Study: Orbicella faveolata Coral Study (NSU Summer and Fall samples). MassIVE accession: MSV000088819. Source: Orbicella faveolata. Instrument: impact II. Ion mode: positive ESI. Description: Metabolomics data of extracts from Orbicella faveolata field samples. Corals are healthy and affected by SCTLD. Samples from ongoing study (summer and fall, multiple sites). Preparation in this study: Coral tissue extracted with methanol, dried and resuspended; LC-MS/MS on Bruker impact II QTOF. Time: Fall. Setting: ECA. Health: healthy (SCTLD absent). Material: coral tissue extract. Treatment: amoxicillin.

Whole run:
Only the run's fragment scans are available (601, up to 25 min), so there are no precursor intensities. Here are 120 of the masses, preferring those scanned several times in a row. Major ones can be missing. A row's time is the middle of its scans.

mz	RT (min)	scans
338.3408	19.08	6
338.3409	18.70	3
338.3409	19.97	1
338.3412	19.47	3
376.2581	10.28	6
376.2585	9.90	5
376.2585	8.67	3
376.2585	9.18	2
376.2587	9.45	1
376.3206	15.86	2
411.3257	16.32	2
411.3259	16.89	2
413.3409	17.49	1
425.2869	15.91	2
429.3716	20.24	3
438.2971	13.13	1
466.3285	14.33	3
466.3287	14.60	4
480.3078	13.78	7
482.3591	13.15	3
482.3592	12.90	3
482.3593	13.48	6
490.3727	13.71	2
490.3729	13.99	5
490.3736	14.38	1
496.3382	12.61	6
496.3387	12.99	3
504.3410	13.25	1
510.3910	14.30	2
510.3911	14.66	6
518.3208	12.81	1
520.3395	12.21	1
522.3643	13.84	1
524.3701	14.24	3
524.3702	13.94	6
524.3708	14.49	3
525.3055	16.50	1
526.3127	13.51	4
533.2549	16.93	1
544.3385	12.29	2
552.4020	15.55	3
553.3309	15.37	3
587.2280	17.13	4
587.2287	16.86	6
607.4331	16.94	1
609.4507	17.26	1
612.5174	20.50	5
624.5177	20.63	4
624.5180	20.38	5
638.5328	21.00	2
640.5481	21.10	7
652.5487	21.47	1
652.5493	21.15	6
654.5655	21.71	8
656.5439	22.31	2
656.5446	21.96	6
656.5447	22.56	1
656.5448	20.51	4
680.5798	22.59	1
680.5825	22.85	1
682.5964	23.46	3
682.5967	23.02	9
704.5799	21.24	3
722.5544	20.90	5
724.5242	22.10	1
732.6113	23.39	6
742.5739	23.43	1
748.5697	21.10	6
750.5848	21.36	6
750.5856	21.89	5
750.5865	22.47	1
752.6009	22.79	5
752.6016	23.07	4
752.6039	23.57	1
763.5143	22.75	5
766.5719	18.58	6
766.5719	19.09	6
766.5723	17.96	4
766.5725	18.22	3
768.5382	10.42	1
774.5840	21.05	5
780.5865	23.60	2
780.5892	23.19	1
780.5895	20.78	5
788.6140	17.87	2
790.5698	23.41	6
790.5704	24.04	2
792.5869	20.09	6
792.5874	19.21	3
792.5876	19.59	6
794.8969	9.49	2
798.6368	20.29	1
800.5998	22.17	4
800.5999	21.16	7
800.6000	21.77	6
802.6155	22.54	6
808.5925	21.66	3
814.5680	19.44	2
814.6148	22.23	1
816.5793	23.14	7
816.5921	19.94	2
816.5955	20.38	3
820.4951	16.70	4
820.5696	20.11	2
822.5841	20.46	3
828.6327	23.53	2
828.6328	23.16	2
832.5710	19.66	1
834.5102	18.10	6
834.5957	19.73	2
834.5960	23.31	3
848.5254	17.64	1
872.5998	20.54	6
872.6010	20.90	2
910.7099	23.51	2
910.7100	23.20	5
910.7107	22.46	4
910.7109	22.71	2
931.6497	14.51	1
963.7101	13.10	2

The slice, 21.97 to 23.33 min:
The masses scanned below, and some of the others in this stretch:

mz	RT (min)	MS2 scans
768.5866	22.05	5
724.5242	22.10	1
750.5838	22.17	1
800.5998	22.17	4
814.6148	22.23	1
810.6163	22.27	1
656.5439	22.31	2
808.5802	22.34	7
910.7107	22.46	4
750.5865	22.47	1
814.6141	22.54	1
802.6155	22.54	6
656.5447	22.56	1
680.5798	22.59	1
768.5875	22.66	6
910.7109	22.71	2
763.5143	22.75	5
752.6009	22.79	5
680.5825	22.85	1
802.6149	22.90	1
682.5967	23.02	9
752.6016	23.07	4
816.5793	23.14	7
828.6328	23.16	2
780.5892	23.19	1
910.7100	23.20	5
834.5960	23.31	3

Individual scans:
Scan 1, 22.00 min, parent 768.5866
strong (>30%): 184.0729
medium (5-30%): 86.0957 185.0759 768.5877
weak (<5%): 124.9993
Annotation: Assigned ions: 124.9993 C2H6O4P+, 86.0957 C5H12N+. [M+H]+ of PC O-36:4, C44H82NO7P (rule-based lipid annotation).

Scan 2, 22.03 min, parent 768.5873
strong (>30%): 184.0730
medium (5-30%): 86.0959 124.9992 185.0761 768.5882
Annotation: Fragments: 124.9992 C2H6O4P+, 86.0959 C5H12N+. Level 3: PC O-36:4 | C44H82NO7P | [M+H]+.

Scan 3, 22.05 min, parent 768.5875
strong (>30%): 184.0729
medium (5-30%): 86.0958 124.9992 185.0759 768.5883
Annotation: Peaks explained: 124.9992 C2H6O4P+, 86.0958 C5H12N+. Level 3: PC O-36:4 | C44H82NO7P | [M+H]+.

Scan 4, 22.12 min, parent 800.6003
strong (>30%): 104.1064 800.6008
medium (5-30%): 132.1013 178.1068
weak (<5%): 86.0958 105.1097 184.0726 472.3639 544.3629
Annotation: Fragments: 178.1068 C7H16NO4+, 132.1013 C6H14NO2+, 104.1064 C5H14NO+. Best ion formula, uncertain: C48H82NO8+.

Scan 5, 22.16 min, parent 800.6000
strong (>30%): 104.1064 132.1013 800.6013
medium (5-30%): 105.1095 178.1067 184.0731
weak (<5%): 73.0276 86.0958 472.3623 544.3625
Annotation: Fragments: 178.1067 C7H16NO4+, 132.1013 C6H14NO2+, 104.1064 C5H14NO+, 86.0958 C5H12N+. Best ion formula, uncertain: C48H82NO8+.

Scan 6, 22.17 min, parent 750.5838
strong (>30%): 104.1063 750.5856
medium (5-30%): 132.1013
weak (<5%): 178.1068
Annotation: Fragments: 178.1068 C7H16NO4+, 132.1013 C6H14NO2+, 104.1063 C5H14NO+. Ion formula C44H80NO8+; adduct and structure open. Likely class: Glycerolipids.

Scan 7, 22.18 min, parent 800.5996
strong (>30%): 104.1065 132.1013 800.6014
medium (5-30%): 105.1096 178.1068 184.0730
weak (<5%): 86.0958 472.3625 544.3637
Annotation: Fragment formulas: 178.1068 C7H16NO4+, 132.1013 C6H14NO2+, 104.1065 C5H14NO+, 86.0958 C5H12N+. Best ion formula, uncertain: C48H82NO8+.

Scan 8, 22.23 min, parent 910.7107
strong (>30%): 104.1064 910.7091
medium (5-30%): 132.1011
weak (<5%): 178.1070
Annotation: Fragments: 178.1070 C7H16NO4+, 132.1011 C6H14NO2+, 104.1064 C5H14NO+. Best ion formula, uncertain: C56H96NO8+.

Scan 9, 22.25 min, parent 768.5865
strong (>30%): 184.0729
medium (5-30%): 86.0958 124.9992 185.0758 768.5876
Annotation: Fragments: 124.9992 C2H6O4P+, 86.0958 C5H12N+. Lipid: PC O-36:4 (C44H82NO7P, [M+H]+).

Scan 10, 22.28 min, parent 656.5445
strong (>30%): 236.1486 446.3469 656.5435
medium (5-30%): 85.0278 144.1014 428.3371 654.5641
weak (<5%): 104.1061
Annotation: Assigned product ions: 446.3469 C24H48NO6+, 236.1486 C10H22NO5+, 85.0278 C4H5O2+. DGTS 28:0, C38H73NO7, [M+H]+; DGTS or DGTA betaine lipid by its class-specific fragments.

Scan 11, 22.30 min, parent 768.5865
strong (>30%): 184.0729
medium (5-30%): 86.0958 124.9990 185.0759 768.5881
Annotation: Peaks explained: 124.9990 C2H6O4P+, 86.0958 C5H12N+. ether phosphatidylcholine; PC O-36:4; C44H82NO7P; [M+H]+.

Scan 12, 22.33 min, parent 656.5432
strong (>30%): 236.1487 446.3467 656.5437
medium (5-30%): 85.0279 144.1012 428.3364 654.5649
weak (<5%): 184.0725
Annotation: Fragments: 446.3467 C24H48NO6+, 236.1487 C10H22NO5+. DGTS 28:0, C38H73NO7, [M+H]+; DGTS or DGTA betaine lipid by its class-specific fragments.

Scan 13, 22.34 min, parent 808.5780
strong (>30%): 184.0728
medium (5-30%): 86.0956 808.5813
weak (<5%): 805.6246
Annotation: Ion formula C44H84NNaO8P+; adduct and structure open. This ion alone may not settle the call.

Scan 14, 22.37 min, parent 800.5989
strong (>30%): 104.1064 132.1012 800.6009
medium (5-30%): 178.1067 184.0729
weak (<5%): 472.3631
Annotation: Fragment formulas: 178.1067 C7H16NO4+, 132.1012 C6H14NO2+, 104.1064 C5H14NO+. Best ion formula, uncertain: C48H82NO8+.

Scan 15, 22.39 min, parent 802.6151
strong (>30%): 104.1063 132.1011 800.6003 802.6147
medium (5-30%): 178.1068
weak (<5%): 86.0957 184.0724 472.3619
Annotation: Fragment formulas: 178.1068 C7H16NO4+, 132.1011 C6H14NO2+, 104.1063 C5H14NO+, 86.0957 C5H12N+. Likely formula C48H83NO8 ([M+H]+, ion C48H84NO8+). Likely class: Glycerolipids.

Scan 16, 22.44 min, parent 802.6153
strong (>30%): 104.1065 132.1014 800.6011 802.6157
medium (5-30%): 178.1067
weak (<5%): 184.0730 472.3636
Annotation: Fragment formulas: 132.1014 C6H14NO2+, 104.1065 C5H14NO+. Likely formula C48H83NO8 ([M+H]+, ion C48H84NO8+). Likely class: Glycerolipids.

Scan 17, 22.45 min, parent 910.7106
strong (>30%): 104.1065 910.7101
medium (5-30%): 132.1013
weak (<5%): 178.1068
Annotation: Assigned ions: 178.1068 C7H16NO4+, 132.1013 C6H14NO2+, 104.1065 C5H14NO+. Best ion formula, uncertain: C56H96NO8+.

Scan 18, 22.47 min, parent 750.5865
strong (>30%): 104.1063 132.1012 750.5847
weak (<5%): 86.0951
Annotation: Assigned ions: 132.1012 C6H14NO2+, 104.1063 C5H14NO+. Ion formula C44H80NO8+; adduct and structure open.

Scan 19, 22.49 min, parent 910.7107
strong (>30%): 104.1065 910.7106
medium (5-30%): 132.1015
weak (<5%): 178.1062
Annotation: Assigned product ions: 178.1062 C7H16NO4+, 132.1015 C6H14NO2+, 104.1065 C5H14NO+. Best ion formula, uncertain: C56H96NO8+.

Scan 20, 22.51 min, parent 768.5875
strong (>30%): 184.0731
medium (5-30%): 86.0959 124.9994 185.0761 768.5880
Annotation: Fragment formulas: 124.9994 C2H6O4P+, 86.0959 C5H12N+. Lipid: PC O-36:4 (C44H82NO7P, [M+H]+).

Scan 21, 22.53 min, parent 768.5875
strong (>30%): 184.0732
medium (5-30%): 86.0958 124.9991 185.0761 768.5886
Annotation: Peaks explained: 124.9991 C2H6O4P+, 86.0958 C5H12N+. Lipid: PC O-36:4 (C44H82NO7P, [M+H]+). Sum composition; the individual chains are not resolved.

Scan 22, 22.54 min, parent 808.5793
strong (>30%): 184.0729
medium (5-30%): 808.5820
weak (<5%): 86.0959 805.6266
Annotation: Best ion formula, uncertain: C46H83NO8P+.

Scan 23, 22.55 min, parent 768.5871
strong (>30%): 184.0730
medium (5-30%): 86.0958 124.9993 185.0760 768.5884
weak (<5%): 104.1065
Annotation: Peaks explained: 124.9993 C2H6O4P+, 86.0958 C5H12N+. Level 3: PC O-36:4 | C44H82NO7P | [M+H]+.

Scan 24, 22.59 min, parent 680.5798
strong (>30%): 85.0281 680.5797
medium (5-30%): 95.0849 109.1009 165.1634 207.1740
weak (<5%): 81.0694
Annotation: Ranked ion formulas (unconfirmed): C41H78NO6+, score 0.71. Under C41H78NO6+: peaks explained: 207.1740 C14H23O+, 165.1634 C12H21+, 95.0849 C7H11+, 85.0281 C4H5O2+. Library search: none.

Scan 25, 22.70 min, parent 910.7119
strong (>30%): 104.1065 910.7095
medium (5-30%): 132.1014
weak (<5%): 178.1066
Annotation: Assigned product ions: 178.1066 C7H16NO4+, 132.1014 C6H14NO2+, 104.1065 C5H14NO+. Best ion formula, uncertain: C56H96NO8+.

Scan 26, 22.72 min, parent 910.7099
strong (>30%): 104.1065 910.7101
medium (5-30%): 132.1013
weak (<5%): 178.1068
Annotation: Best ion formula, uncertain: C56H96NO8+.

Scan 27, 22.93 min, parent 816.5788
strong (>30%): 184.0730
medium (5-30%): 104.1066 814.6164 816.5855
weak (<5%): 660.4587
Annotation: Best ion formula, uncertain: C44H83NO10P+. This scan alone may not settle the call.

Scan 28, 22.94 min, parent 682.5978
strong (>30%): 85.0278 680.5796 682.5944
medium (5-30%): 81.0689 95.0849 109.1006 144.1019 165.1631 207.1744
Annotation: Ranked ion formulas (unconfirmed): C41H80NO6+, score 0.89. Under C41H80NO6+: assigned product ions: 95.0849 C7H11+, 85.0278 C4H5O2+. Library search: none.

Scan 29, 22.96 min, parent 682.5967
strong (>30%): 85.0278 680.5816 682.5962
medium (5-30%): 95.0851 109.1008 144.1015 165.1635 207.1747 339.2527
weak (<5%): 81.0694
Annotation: Ranked ion formulas (unconfirmed): C41H80NO6+, score 0.86. Under C41H80NO6+: peaks explained: 339.2527 C20H35O4+, 207.1747 C14H23O+, 165.1635 C12H21+, 109.1008 C8H13+, 95.0851 C7H11+, 85.0278 C4H5O2+. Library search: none.

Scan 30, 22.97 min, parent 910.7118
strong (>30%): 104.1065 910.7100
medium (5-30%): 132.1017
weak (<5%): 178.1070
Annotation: Fragments: 178.1070 C7H16NO4+, 132.1017 C6H14NO2+, 104.1065 C5H14NO+. Best ion formula, uncertain: C56H96NO8+.

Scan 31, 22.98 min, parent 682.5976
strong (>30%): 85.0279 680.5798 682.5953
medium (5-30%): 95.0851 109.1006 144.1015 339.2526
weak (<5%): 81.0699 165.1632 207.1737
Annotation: Ranked ion formulas (unconfirmed): C41H80NO6+, score 0.89. Under C41H80NO6+: fragments: 95.0851 C7H11+, 85.0279 C4H5O2+. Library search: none.

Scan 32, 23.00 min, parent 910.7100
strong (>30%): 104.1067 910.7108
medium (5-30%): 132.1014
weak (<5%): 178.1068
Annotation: Assigned ions: 178.1068 C7H16NO4+, 132.1014 C6H14NO2+, 104.1067 C5H14NO+. Best ion formula, uncertain: C56H96NO8+.

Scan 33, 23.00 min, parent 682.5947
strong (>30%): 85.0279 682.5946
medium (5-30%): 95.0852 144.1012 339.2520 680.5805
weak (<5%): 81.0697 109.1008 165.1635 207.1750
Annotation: By mass alone: 95.0852 C7H11+, 85.0279 C4H5O2+, 81.0697 C6H9+. Ranked ion formulas (unconfirmed): C41H80NO6+, score 0.49. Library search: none.

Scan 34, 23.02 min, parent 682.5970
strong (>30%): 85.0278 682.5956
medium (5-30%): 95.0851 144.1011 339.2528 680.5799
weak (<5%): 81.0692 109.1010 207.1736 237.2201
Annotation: Ranked ion formulas (unconfirmed): C41H80NO6+, score 0.90. Under C41H80NO6+: fragments: 339.2528 C20H35O4+, 109.1010 C8H13+, 95.0851 C7H11+, 85.0278 C4H5O2+. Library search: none.

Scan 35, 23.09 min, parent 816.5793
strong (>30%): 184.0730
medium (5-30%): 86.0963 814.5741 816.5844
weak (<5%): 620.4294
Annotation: Best ion formula, uncertain: C44H83NO10P+. This scan alone may not settle the call.

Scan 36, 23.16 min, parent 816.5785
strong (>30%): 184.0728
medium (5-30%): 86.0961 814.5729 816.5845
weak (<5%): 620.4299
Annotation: Best ion formula, uncertain: C44H83NO10P+. This scan alone may not settle the call.

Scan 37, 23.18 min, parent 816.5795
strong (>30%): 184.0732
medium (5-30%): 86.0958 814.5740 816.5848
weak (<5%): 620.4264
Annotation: Best ion formula, uncertain: C44H83NO10P+. This scan alone may not settle the call.

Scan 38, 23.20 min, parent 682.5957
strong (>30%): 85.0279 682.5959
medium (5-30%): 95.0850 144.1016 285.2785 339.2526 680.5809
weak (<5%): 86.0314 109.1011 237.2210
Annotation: Ranked ion formulas (unconfirmed): C41H80NO6+, score 0.77. Under C41H80NO6+: peaks explained: 339.2526 C20H35O4+, 285.2785 C18H37O2+, 95.0850 C7H11+, 85.0279 C4H5O2+. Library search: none.

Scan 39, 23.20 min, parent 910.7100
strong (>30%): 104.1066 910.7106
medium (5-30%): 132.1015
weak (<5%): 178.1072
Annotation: Fragments: 178.1072 C7H16NO4+, 132.1015 C6H14NO2+, 104.1066 C5H14NO+. Best ion formula, uncertain: C56H96NO8+.

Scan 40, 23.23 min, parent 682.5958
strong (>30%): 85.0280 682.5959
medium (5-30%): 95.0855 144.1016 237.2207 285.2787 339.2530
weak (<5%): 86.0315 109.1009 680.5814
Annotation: Ranked ion formulas (unconfirmed): C41H80NO6+, score 0.76. Under C41H80NO6+: fragments: 339.2530 C20H35O4+, 285.2787 C18H37O2+, 237.2207 C16H29O+, 109.1009 C8H13+, 95.0855 C7H11+, 85.0280 C4H5O2+. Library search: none.

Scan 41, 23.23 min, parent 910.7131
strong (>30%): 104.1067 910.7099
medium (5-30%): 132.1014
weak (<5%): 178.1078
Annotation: Fragment formulas: 178.1078 C7H16NO4+, 132.1014 C6H14NO2+, 104.1067 C5H14NO+. Best ion formula, uncertain: C56H96NO8+.

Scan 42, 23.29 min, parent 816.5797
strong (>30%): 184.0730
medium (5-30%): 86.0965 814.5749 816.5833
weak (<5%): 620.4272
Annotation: Best ion formula, uncertain: C44H83NO10P+. This scan alone may not settle the call.

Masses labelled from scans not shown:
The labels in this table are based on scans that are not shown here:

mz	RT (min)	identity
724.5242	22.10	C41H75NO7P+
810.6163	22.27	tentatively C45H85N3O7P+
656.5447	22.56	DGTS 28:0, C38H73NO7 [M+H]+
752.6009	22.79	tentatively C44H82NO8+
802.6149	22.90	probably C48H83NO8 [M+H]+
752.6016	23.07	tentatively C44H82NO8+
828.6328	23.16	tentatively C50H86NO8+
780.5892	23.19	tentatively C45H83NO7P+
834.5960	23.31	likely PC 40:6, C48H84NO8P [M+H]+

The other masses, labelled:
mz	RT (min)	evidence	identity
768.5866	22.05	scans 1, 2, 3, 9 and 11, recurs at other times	PC O-36:4, C44H82NO7P [M+H]+ (perhaps background, or a peak's tail)
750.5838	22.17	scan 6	C44H80NO8+
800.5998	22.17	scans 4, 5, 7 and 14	tentatively C48H82NO8+
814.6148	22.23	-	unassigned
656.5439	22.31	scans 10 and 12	DGTS 28:0, C38H73NO7 [M+H]+
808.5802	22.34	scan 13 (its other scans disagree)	probably C44H84NNaO8P+
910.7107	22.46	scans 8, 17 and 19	tentatively C56H96NO8+
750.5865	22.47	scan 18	C44H80NO8+
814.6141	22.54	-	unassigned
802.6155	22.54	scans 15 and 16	probably C48H83NO8 [M+H]+
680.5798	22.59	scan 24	unassigned
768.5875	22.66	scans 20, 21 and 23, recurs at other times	PC O-36:4, C44H82NO7P [M+H]+ (perhaps background, or a peak's tail)
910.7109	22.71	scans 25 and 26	tentatively C56H96NO8+
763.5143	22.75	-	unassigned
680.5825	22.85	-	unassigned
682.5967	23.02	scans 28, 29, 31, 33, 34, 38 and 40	unassigned
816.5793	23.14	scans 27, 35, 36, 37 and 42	tentatively C44H83NO10P+
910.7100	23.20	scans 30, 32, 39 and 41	tentatively C56H96NO8+